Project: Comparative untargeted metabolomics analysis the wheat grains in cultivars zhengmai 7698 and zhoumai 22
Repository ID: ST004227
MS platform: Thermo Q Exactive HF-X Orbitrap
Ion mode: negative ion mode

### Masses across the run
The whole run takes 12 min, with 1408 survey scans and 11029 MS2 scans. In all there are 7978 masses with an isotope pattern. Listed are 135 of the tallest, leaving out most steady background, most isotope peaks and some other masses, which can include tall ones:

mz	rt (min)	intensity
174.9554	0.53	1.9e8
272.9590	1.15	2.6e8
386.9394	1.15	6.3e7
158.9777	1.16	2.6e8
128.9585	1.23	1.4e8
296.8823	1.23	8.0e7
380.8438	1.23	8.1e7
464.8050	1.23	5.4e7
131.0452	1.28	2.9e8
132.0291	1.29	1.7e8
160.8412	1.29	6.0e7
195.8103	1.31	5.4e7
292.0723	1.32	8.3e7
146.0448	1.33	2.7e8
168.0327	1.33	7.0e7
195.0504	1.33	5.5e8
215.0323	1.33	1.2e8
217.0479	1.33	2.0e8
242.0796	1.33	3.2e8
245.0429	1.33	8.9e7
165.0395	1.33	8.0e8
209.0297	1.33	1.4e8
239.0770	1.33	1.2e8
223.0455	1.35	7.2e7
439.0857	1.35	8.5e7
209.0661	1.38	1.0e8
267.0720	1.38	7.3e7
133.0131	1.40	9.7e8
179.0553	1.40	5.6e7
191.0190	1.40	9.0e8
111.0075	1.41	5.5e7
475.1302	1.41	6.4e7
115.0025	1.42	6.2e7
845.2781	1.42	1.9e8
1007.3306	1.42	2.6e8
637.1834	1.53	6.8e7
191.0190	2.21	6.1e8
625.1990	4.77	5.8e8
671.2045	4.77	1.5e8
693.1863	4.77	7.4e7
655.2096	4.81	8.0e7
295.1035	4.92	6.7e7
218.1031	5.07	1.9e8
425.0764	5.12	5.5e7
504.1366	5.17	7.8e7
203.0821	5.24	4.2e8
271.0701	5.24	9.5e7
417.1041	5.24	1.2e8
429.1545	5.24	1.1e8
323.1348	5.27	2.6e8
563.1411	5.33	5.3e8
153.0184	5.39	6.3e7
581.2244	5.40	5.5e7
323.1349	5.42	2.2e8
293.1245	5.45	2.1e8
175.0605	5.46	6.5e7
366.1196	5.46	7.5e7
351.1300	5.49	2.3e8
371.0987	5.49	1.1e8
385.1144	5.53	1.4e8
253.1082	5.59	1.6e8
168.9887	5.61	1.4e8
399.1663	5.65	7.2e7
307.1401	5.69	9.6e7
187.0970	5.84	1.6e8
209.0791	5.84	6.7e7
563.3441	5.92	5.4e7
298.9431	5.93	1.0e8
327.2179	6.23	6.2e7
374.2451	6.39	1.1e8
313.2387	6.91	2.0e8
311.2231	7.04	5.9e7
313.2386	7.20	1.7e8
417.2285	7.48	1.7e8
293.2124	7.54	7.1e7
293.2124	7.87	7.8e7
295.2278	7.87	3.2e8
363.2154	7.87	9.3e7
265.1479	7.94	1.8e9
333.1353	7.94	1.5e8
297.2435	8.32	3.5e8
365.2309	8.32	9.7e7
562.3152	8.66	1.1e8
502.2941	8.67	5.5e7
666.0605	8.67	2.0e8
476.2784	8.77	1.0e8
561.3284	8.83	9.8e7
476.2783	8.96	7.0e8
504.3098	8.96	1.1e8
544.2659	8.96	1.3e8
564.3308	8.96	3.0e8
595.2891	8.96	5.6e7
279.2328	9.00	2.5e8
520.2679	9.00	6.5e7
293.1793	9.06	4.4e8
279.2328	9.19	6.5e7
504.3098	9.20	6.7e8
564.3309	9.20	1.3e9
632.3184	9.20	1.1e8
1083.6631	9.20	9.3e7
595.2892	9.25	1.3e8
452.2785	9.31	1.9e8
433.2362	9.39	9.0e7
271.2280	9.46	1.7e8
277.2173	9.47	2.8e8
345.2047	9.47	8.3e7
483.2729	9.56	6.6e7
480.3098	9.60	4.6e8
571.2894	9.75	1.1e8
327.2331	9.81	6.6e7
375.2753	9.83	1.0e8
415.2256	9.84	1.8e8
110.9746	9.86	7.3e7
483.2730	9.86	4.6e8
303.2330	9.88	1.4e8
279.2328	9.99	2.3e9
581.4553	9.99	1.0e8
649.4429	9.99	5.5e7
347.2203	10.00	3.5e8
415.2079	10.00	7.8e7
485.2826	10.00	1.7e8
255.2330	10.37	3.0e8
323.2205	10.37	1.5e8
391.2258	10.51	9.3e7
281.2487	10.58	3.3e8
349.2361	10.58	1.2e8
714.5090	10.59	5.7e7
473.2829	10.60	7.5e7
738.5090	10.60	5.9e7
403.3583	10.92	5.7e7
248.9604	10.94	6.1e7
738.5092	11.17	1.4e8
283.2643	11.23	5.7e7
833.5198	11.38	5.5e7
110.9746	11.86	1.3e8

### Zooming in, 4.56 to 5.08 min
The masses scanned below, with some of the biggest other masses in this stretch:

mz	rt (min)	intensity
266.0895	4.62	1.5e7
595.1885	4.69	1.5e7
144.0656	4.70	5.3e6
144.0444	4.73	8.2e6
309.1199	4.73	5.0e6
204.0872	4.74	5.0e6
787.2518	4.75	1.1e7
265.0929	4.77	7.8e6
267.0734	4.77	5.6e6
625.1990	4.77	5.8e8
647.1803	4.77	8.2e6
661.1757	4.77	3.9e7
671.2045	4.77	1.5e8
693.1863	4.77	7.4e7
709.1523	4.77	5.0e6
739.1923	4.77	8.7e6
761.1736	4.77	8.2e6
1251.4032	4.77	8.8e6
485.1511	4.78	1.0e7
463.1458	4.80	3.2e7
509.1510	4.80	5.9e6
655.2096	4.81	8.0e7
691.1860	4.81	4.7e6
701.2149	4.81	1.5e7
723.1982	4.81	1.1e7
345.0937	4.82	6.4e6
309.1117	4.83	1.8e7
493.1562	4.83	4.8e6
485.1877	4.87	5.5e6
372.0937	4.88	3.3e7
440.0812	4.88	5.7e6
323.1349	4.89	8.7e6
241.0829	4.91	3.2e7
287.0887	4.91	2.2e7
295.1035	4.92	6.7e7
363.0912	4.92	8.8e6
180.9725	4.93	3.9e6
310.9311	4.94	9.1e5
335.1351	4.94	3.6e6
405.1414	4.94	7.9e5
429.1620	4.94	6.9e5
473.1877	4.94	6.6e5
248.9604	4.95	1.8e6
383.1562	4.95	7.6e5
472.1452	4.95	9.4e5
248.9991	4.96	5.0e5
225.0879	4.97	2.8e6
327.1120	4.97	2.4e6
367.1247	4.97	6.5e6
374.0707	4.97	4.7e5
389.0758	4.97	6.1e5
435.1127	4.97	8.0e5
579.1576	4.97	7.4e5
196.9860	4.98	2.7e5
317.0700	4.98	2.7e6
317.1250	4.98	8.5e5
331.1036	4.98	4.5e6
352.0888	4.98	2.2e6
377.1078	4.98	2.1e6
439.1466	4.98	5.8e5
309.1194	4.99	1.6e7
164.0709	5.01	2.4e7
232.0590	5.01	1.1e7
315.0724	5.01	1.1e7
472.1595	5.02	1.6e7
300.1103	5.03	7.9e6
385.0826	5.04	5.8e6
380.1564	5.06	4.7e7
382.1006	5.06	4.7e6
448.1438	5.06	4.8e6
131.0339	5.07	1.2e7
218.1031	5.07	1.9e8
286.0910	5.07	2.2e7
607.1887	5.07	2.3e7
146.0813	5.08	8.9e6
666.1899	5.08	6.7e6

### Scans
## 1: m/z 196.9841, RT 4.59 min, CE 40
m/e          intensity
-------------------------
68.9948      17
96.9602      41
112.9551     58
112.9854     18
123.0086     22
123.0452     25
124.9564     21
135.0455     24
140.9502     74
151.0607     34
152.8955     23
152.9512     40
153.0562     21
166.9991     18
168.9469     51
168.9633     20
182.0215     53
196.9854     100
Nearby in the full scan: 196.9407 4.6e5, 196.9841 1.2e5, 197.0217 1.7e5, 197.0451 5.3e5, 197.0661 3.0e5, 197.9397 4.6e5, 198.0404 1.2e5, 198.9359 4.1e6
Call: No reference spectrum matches. Formula: undetermined. The spectrum may be mixed.

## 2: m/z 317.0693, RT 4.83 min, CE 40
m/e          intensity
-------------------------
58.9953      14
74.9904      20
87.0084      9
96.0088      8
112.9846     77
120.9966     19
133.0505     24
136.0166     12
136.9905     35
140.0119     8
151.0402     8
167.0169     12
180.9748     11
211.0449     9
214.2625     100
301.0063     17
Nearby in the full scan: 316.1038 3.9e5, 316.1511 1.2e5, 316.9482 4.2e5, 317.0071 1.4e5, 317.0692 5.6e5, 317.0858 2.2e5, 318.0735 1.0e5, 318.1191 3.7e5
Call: Tentative composition C13H15O9-. What was isolated is the M+2 isotope of that ion. The spectrum may be mixed.

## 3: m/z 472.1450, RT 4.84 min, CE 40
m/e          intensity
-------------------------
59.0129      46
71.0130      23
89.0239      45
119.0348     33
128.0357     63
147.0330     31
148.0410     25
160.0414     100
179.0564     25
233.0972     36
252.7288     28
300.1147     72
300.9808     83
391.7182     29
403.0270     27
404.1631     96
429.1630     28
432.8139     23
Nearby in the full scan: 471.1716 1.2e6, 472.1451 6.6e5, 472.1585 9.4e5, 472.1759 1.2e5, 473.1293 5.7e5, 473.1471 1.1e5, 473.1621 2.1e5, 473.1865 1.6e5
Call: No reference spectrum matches. Formula: undetermined. The spectrum may be mixed.

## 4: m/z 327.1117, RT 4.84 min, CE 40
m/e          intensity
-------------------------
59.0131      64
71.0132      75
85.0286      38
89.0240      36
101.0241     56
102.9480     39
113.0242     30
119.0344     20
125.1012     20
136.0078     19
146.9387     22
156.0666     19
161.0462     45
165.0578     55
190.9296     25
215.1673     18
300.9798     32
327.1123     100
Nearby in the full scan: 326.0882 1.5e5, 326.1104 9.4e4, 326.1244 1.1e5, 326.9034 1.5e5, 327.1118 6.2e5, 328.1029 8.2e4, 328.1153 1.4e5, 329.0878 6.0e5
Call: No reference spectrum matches. Formula candidates: C14H20N2O5P-, score 0.21. Neutral losses: C6H10O5 to 165.0578.

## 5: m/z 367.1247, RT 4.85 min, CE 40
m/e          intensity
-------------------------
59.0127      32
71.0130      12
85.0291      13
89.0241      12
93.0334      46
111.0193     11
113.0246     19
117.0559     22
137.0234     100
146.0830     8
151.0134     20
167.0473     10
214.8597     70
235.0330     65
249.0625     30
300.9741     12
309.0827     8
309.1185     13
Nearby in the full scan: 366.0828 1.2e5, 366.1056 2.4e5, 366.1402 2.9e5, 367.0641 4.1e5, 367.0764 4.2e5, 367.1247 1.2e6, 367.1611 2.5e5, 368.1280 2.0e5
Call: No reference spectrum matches. Formula: undetermined.

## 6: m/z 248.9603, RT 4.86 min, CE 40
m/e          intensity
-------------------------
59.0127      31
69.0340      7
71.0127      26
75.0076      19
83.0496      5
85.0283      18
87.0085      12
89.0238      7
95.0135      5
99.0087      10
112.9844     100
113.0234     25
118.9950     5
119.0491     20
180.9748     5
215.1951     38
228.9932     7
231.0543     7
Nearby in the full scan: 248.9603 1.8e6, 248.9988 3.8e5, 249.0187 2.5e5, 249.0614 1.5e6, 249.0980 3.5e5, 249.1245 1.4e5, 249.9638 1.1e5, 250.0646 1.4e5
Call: Probably not a sample metabolite as such: salt cluster ion, C4H4O8Na3-. A better scan would help confirm this. The spectrum may be mixed.

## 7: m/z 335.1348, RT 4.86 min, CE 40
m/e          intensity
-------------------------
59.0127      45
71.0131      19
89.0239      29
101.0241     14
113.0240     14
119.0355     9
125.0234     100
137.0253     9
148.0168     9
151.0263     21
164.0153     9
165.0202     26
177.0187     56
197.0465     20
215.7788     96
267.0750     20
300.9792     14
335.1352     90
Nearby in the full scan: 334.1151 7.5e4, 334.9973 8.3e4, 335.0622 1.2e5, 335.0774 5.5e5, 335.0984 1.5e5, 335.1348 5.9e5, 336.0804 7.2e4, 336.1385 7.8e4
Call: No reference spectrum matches. Formula: undetermined. The spectrum may be mixed.

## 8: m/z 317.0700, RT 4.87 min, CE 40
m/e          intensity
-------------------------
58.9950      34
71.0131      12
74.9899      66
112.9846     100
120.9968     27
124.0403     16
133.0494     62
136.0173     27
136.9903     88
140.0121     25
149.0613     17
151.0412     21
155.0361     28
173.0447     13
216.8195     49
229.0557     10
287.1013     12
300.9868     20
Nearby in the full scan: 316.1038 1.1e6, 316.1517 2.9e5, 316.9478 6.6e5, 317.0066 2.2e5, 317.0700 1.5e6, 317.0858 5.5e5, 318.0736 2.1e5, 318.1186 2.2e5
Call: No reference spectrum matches. Formula: undetermined. The spectrum may be mixed.

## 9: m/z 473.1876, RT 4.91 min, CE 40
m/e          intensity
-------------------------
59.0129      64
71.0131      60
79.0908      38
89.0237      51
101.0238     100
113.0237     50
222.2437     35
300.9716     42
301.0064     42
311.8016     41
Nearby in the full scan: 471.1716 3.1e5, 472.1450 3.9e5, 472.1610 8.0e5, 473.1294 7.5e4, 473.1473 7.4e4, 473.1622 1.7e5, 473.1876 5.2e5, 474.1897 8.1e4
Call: Tentative composition C18H33O14-.
Annotated peaks: 59.0129 C2H3O2- | 71.0131 C3H3O2- | 89.0237 C3H5O3- | 101.0238 C4H5O3- | 113.0237 C5H5O3-

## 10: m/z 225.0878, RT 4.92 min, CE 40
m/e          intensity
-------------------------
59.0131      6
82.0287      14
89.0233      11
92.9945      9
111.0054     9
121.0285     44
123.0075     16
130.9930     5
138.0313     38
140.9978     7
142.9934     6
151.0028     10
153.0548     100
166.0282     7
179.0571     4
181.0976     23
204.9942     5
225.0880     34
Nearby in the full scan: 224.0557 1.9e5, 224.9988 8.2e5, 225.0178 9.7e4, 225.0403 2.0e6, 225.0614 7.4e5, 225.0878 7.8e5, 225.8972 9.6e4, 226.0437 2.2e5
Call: Tentative composition C10H13N2O4-. The call may need more than this one scan. The spectrum may be mixed.
Possible structures for C10H14N2O4 [M-H]- (probability): 0.22 Cyclo(Pro-Glu), O=C(O)CCC1NC(=O)C2CCCN2C1=O | 0.78 none of these
Annotated peaks: 59.0131 C2H3O2- loss of C8H10N2O2 | 82.0287 C4H4NO- loss of C6H9NO3 | 89.0233 C3H5O3- loss of C7H8N2O | 121.0285 C7H5O2- loss of C3H8N2O2 | 138.0313 C7H6O3-• | 153.0548 C8H9O3- loss of C2H4N2O | 181.0976 C9H13N2O2- loss of CO2 | 225.0880 C10H13N2O4- precursor

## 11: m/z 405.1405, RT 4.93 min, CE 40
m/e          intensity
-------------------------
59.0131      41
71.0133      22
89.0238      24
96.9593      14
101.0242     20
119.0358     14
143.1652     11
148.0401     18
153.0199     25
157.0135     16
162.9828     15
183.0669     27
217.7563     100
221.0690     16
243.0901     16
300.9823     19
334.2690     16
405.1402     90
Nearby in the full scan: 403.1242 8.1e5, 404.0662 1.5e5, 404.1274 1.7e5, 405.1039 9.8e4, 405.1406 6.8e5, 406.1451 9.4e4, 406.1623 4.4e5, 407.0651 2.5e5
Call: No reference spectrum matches. Formula: undetermined.

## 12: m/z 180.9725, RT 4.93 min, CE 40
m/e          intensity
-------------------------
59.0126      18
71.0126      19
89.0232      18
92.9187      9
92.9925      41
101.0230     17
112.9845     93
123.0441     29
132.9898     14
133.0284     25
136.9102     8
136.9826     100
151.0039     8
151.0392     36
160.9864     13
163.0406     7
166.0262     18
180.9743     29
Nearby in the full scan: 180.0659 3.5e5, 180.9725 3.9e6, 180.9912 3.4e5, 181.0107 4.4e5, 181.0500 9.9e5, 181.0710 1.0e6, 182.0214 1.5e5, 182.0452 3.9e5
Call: Reads as inorganic or metal-containing ion. A better scan would help confirm this.

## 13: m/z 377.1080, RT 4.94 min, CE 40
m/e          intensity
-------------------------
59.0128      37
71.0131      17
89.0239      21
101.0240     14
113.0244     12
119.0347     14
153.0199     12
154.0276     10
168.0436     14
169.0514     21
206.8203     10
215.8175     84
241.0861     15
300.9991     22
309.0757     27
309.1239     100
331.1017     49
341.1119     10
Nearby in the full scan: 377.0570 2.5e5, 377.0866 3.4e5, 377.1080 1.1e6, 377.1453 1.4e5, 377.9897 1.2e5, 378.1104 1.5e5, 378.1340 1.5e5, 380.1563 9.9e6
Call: The ion is C15H21O11-. A better scan would help confirm this. Some main peaks are unassigned, so the spectrum may be mixed.

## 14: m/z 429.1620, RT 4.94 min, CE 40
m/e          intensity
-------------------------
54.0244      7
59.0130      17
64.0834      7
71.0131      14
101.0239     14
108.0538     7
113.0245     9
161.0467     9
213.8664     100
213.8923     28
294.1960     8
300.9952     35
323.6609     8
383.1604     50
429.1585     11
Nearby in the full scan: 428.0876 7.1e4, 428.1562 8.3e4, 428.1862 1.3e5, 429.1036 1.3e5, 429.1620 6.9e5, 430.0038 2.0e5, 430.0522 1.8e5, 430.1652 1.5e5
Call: Tentative composition C16H29O13-. Some main peaks are unassigned, so the spectrum may be mixed.

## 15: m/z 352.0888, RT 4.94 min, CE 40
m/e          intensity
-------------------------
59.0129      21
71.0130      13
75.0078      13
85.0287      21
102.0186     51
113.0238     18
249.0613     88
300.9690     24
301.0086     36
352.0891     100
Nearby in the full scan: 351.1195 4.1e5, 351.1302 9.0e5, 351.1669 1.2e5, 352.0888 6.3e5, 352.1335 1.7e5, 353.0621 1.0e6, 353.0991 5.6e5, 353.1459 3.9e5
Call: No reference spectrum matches. Formula: undetermined.

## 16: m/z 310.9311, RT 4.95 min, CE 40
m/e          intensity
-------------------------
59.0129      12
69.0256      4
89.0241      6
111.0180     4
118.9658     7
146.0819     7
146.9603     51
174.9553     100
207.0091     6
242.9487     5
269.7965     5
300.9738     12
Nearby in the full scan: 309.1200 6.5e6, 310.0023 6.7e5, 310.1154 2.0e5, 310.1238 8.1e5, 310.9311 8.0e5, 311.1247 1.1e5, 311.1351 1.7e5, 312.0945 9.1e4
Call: Reads as inorganic or metal-containing ion.

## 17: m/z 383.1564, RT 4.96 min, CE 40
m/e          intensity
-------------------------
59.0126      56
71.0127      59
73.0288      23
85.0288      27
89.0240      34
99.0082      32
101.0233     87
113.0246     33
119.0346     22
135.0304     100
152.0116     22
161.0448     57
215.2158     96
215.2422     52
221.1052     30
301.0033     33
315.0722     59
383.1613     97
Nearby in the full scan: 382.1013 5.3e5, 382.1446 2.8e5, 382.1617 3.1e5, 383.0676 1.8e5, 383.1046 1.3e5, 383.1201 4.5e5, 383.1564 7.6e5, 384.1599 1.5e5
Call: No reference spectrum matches. Formula: undetermined. The spectrum may be mixed.

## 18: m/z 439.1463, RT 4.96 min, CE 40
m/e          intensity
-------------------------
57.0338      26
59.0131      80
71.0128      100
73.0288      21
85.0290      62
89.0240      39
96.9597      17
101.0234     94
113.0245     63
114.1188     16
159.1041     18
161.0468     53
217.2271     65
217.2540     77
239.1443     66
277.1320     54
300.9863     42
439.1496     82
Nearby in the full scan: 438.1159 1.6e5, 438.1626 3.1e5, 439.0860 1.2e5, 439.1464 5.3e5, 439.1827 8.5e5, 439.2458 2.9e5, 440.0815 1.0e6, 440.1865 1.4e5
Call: Tentative composition C17H27O13-. A better scan would help confirm this. The spectrum may be mixed.
Annotated peaks: 57.0338 C3H5O- | 59.0131 C2H3O2- | 71.0128 C3H3O2- | 73.0288 C3H5O2- | 85.0290 C4H5O2- | 89.0240 C3H5O3- | 101.0234 C4H5O3- | 113.0245 C5H5O3-

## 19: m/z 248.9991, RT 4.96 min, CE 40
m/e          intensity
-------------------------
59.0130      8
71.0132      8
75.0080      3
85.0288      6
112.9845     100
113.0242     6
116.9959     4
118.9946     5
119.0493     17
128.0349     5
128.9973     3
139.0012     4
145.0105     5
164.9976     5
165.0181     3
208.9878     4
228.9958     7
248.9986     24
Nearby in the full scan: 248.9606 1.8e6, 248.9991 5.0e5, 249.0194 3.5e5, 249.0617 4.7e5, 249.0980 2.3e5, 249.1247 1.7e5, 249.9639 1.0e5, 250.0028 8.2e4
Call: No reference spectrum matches. Formula: undetermined. The spectrum may be mixed.

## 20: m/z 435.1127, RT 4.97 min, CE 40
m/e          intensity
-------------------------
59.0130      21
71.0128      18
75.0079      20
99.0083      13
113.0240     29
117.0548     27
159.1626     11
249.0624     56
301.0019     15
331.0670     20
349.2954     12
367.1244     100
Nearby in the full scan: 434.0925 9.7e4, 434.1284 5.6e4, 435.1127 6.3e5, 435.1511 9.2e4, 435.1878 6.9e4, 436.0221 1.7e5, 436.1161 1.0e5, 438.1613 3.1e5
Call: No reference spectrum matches. Formula: undetermined.

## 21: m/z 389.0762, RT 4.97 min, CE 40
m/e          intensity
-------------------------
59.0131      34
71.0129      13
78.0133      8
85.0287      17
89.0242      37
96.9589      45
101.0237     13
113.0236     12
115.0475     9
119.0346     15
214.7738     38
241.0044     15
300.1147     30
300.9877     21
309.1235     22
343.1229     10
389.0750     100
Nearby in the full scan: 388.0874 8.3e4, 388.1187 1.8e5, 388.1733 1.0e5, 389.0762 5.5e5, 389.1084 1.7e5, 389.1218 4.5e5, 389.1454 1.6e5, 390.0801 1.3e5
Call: Tentative composition C12H21O12S-. The spectrum may be mixed.
Annotated peaks: 59.0131 C2H3O2- | 71.0129 C3H3O2- | 85.0287 C4H5O2- | 89.0242 C3H5O3- | 96.9589 HO4S- | 101.0237 C4H5O3- | 113.0236 C5H5O3- | 119.0346 C4H7O4- | 389.0750 C12H21O12S- precursor

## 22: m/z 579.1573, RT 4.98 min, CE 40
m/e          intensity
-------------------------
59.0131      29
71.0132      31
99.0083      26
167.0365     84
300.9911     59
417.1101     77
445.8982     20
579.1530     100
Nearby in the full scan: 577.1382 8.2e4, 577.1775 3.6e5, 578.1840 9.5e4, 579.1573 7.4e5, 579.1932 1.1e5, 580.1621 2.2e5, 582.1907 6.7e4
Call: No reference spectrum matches. Formula: undetermined.

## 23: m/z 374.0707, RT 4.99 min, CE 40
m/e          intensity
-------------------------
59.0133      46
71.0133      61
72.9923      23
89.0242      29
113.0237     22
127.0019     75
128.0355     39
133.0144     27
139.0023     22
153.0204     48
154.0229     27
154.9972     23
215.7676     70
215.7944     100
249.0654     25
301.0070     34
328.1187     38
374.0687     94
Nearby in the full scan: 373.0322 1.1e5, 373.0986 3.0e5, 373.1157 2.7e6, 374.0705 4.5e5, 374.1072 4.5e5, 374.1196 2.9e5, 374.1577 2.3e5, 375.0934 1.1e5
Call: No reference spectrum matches. Formula: undetermined. The spectrum may be mixed.

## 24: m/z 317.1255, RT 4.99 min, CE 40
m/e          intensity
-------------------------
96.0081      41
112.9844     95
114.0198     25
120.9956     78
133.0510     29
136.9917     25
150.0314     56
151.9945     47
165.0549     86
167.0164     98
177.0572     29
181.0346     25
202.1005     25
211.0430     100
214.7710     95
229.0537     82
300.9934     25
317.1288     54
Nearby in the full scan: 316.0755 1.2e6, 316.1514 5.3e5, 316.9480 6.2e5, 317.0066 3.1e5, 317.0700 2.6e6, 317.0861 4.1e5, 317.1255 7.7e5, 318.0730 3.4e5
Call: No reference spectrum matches. Formula: undetermined. The spectrum may be mixed.

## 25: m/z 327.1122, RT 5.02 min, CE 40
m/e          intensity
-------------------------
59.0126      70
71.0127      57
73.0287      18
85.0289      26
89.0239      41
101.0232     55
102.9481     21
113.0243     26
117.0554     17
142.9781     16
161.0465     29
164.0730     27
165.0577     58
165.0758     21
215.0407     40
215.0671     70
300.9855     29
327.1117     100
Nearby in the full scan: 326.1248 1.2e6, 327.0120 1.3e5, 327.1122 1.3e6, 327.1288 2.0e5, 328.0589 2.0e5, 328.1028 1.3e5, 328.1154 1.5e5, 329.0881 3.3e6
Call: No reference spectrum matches. Formula: undetermined. Neutral losses: C6H10O5 to 165.0577.

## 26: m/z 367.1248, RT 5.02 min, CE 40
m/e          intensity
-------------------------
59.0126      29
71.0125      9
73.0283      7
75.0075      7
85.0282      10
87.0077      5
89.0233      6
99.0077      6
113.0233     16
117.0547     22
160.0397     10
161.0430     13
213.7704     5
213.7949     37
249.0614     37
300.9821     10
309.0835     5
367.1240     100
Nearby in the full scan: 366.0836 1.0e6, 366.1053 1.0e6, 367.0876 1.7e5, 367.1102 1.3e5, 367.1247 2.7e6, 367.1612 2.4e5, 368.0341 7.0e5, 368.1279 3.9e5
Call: Tentative composition C14H23O11-. A better scan would help confirm this.
Annotated peaks: 59.0126 C2H3O2- | 71.0125 C3H3O2- | 73.0283 C3H5O2- | 75.0075 C2H3O3- | 85.0282 C4H5O2- | 87.0077 C3H3O3- | 89.0233 C3H5O3- | 99.0077 C4H3O3- | 113.0233 C5H5O3- | 117.0547 C5H9O3- | 367.1240 C14H23O11- precursor

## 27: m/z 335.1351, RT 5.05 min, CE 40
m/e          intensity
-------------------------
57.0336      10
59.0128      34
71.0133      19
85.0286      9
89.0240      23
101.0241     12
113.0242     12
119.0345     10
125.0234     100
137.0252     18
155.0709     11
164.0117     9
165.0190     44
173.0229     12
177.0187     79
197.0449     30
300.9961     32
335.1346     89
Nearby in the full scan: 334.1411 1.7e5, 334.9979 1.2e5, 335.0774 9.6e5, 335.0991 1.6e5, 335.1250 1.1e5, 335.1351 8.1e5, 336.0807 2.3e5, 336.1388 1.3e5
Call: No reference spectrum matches. Formula: undetermined. The spectrum may be mixed.

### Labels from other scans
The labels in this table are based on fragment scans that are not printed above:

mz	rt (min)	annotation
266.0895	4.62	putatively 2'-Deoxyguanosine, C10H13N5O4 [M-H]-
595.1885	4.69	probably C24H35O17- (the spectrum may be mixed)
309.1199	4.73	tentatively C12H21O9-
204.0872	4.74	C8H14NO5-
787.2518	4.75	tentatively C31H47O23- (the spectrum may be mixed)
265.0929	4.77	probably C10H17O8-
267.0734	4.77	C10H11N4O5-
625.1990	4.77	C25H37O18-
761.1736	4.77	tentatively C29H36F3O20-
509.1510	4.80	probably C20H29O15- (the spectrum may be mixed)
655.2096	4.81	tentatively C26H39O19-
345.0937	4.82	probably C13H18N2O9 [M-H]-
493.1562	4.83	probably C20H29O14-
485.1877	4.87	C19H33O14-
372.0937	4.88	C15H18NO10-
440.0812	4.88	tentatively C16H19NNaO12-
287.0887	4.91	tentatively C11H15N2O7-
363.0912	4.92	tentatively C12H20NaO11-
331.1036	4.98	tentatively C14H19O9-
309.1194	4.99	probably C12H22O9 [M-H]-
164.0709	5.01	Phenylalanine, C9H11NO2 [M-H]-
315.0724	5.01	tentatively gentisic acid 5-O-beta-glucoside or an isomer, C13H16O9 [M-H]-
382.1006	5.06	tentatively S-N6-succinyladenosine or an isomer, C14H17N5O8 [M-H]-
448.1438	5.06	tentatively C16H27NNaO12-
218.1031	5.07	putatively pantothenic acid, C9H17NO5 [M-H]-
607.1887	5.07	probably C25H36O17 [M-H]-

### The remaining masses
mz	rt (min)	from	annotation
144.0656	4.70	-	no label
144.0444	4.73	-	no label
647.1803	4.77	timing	probably [M+Na-2H]- of the molecule that gives 625.1990 (C25H38O18)
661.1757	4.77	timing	probably [M+Cl]- of the molecule that gives 625.1990 (C25H38O18)
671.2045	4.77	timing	probably [M+HCOO]- of the molecule that gives 625.1990 (C25H38O18)
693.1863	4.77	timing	probably [M-H+HCOONa]- of the molecule that gives 625.1990 (C25H38O18)
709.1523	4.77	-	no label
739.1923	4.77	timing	probably [M+CF3COO]- of the molecule that gives 625.1990 (C25H38O18)
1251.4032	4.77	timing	probably [2M-H]- of the molecule that gives 625.1990 (C25H38O18)
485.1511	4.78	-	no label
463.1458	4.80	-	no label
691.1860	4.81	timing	probably [M+Cl]- of the molecule that gives 655.2096 (tentatively C26H40O19)
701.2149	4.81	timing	probably [M+HCOO]- of the molecule that gives 655.2096 (tentatively C26H40O19)
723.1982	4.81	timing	probably [M-H+HCOONa]- of the molecule that gives 655.2096 (tentatively C26H40O19)
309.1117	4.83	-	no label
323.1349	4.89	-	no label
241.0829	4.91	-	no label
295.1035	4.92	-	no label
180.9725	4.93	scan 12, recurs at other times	probably an inorganic or metal-containing ion (perhaps background, or a peak's tail)
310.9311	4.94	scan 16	probably an inorganic or metal-containing ion
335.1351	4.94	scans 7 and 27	no label
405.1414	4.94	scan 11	no label
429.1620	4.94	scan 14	tentatively C16H29O13- (the spectrum may be mixed)
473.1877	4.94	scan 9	tentatively C18H33O14-
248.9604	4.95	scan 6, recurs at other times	probably a salt cluster ion (perhaps background, or a peak's tail)
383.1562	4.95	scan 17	no label
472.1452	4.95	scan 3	no label
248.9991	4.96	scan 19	no label
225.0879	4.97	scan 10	tentatively C10H13N2O4- (the spectrum may be mixed)
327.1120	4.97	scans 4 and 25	no label
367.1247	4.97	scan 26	tentatively C14H23O11-
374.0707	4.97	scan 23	no label
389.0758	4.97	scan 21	tentatively C12H21O12S- (the spectrum may be mixed)
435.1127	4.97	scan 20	no label
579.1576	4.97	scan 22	no label
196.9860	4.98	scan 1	no label
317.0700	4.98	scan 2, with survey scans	probably an isotope peak of 315.0724
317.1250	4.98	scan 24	no label
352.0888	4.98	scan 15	no label
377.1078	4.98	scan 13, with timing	probably C15H21O11- (the spectrum may be mixed), though it may just be [M-H+HCOONa]- of the molecule that gives 309.1194 (C12H22O9)
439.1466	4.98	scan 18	tentatively C17H27O13- (the spectrum may be mixed)
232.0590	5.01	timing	probably [M-H+HCOONa]- of the molecule that gives 164.0709 (Phenylalanine)
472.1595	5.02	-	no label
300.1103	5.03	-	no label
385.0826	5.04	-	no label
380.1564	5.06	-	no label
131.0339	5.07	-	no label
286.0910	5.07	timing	probably [M-H+HCOONa]- of the molecule that gives 218.1031 (putatively pantothenic acid)
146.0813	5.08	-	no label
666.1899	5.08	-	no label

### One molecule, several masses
- At 4.77 min, 7 masses probably come from one molecule, C25H38O18: 625.1990 [M-H]-, 671.2045 [M+HCOO]-, 661.1757 [M+Cl]-, 647.1803 [M+Na-2H]-, 693.1863 [M-H+HCOONa]-, 739.1923 [M+CF3COO]- and 1251.4032 [2M-H]-.
- At 4.81 min, 4 masses probably come from one molecule, C26H40O19: 655.2096 [M-H]-, 701.2149 [M+HCOO]-, 691.1860 [M+Cl]- and 723.1982 [M-H+HCOONa]-.
- At 5.01 min, 2 masses probably come from one molecule, Phenylalanine (C9H11NO2): 164.0709 [M-H]- and 232.0590 [M-H+HCOONa]-.
- At 5.07 min, 2 masses probably come from one molecule, putatively pantothenic acid (C9H17NO5): 218.1031 [M-H]- and 286.0910 [M-H+HCOONa]-.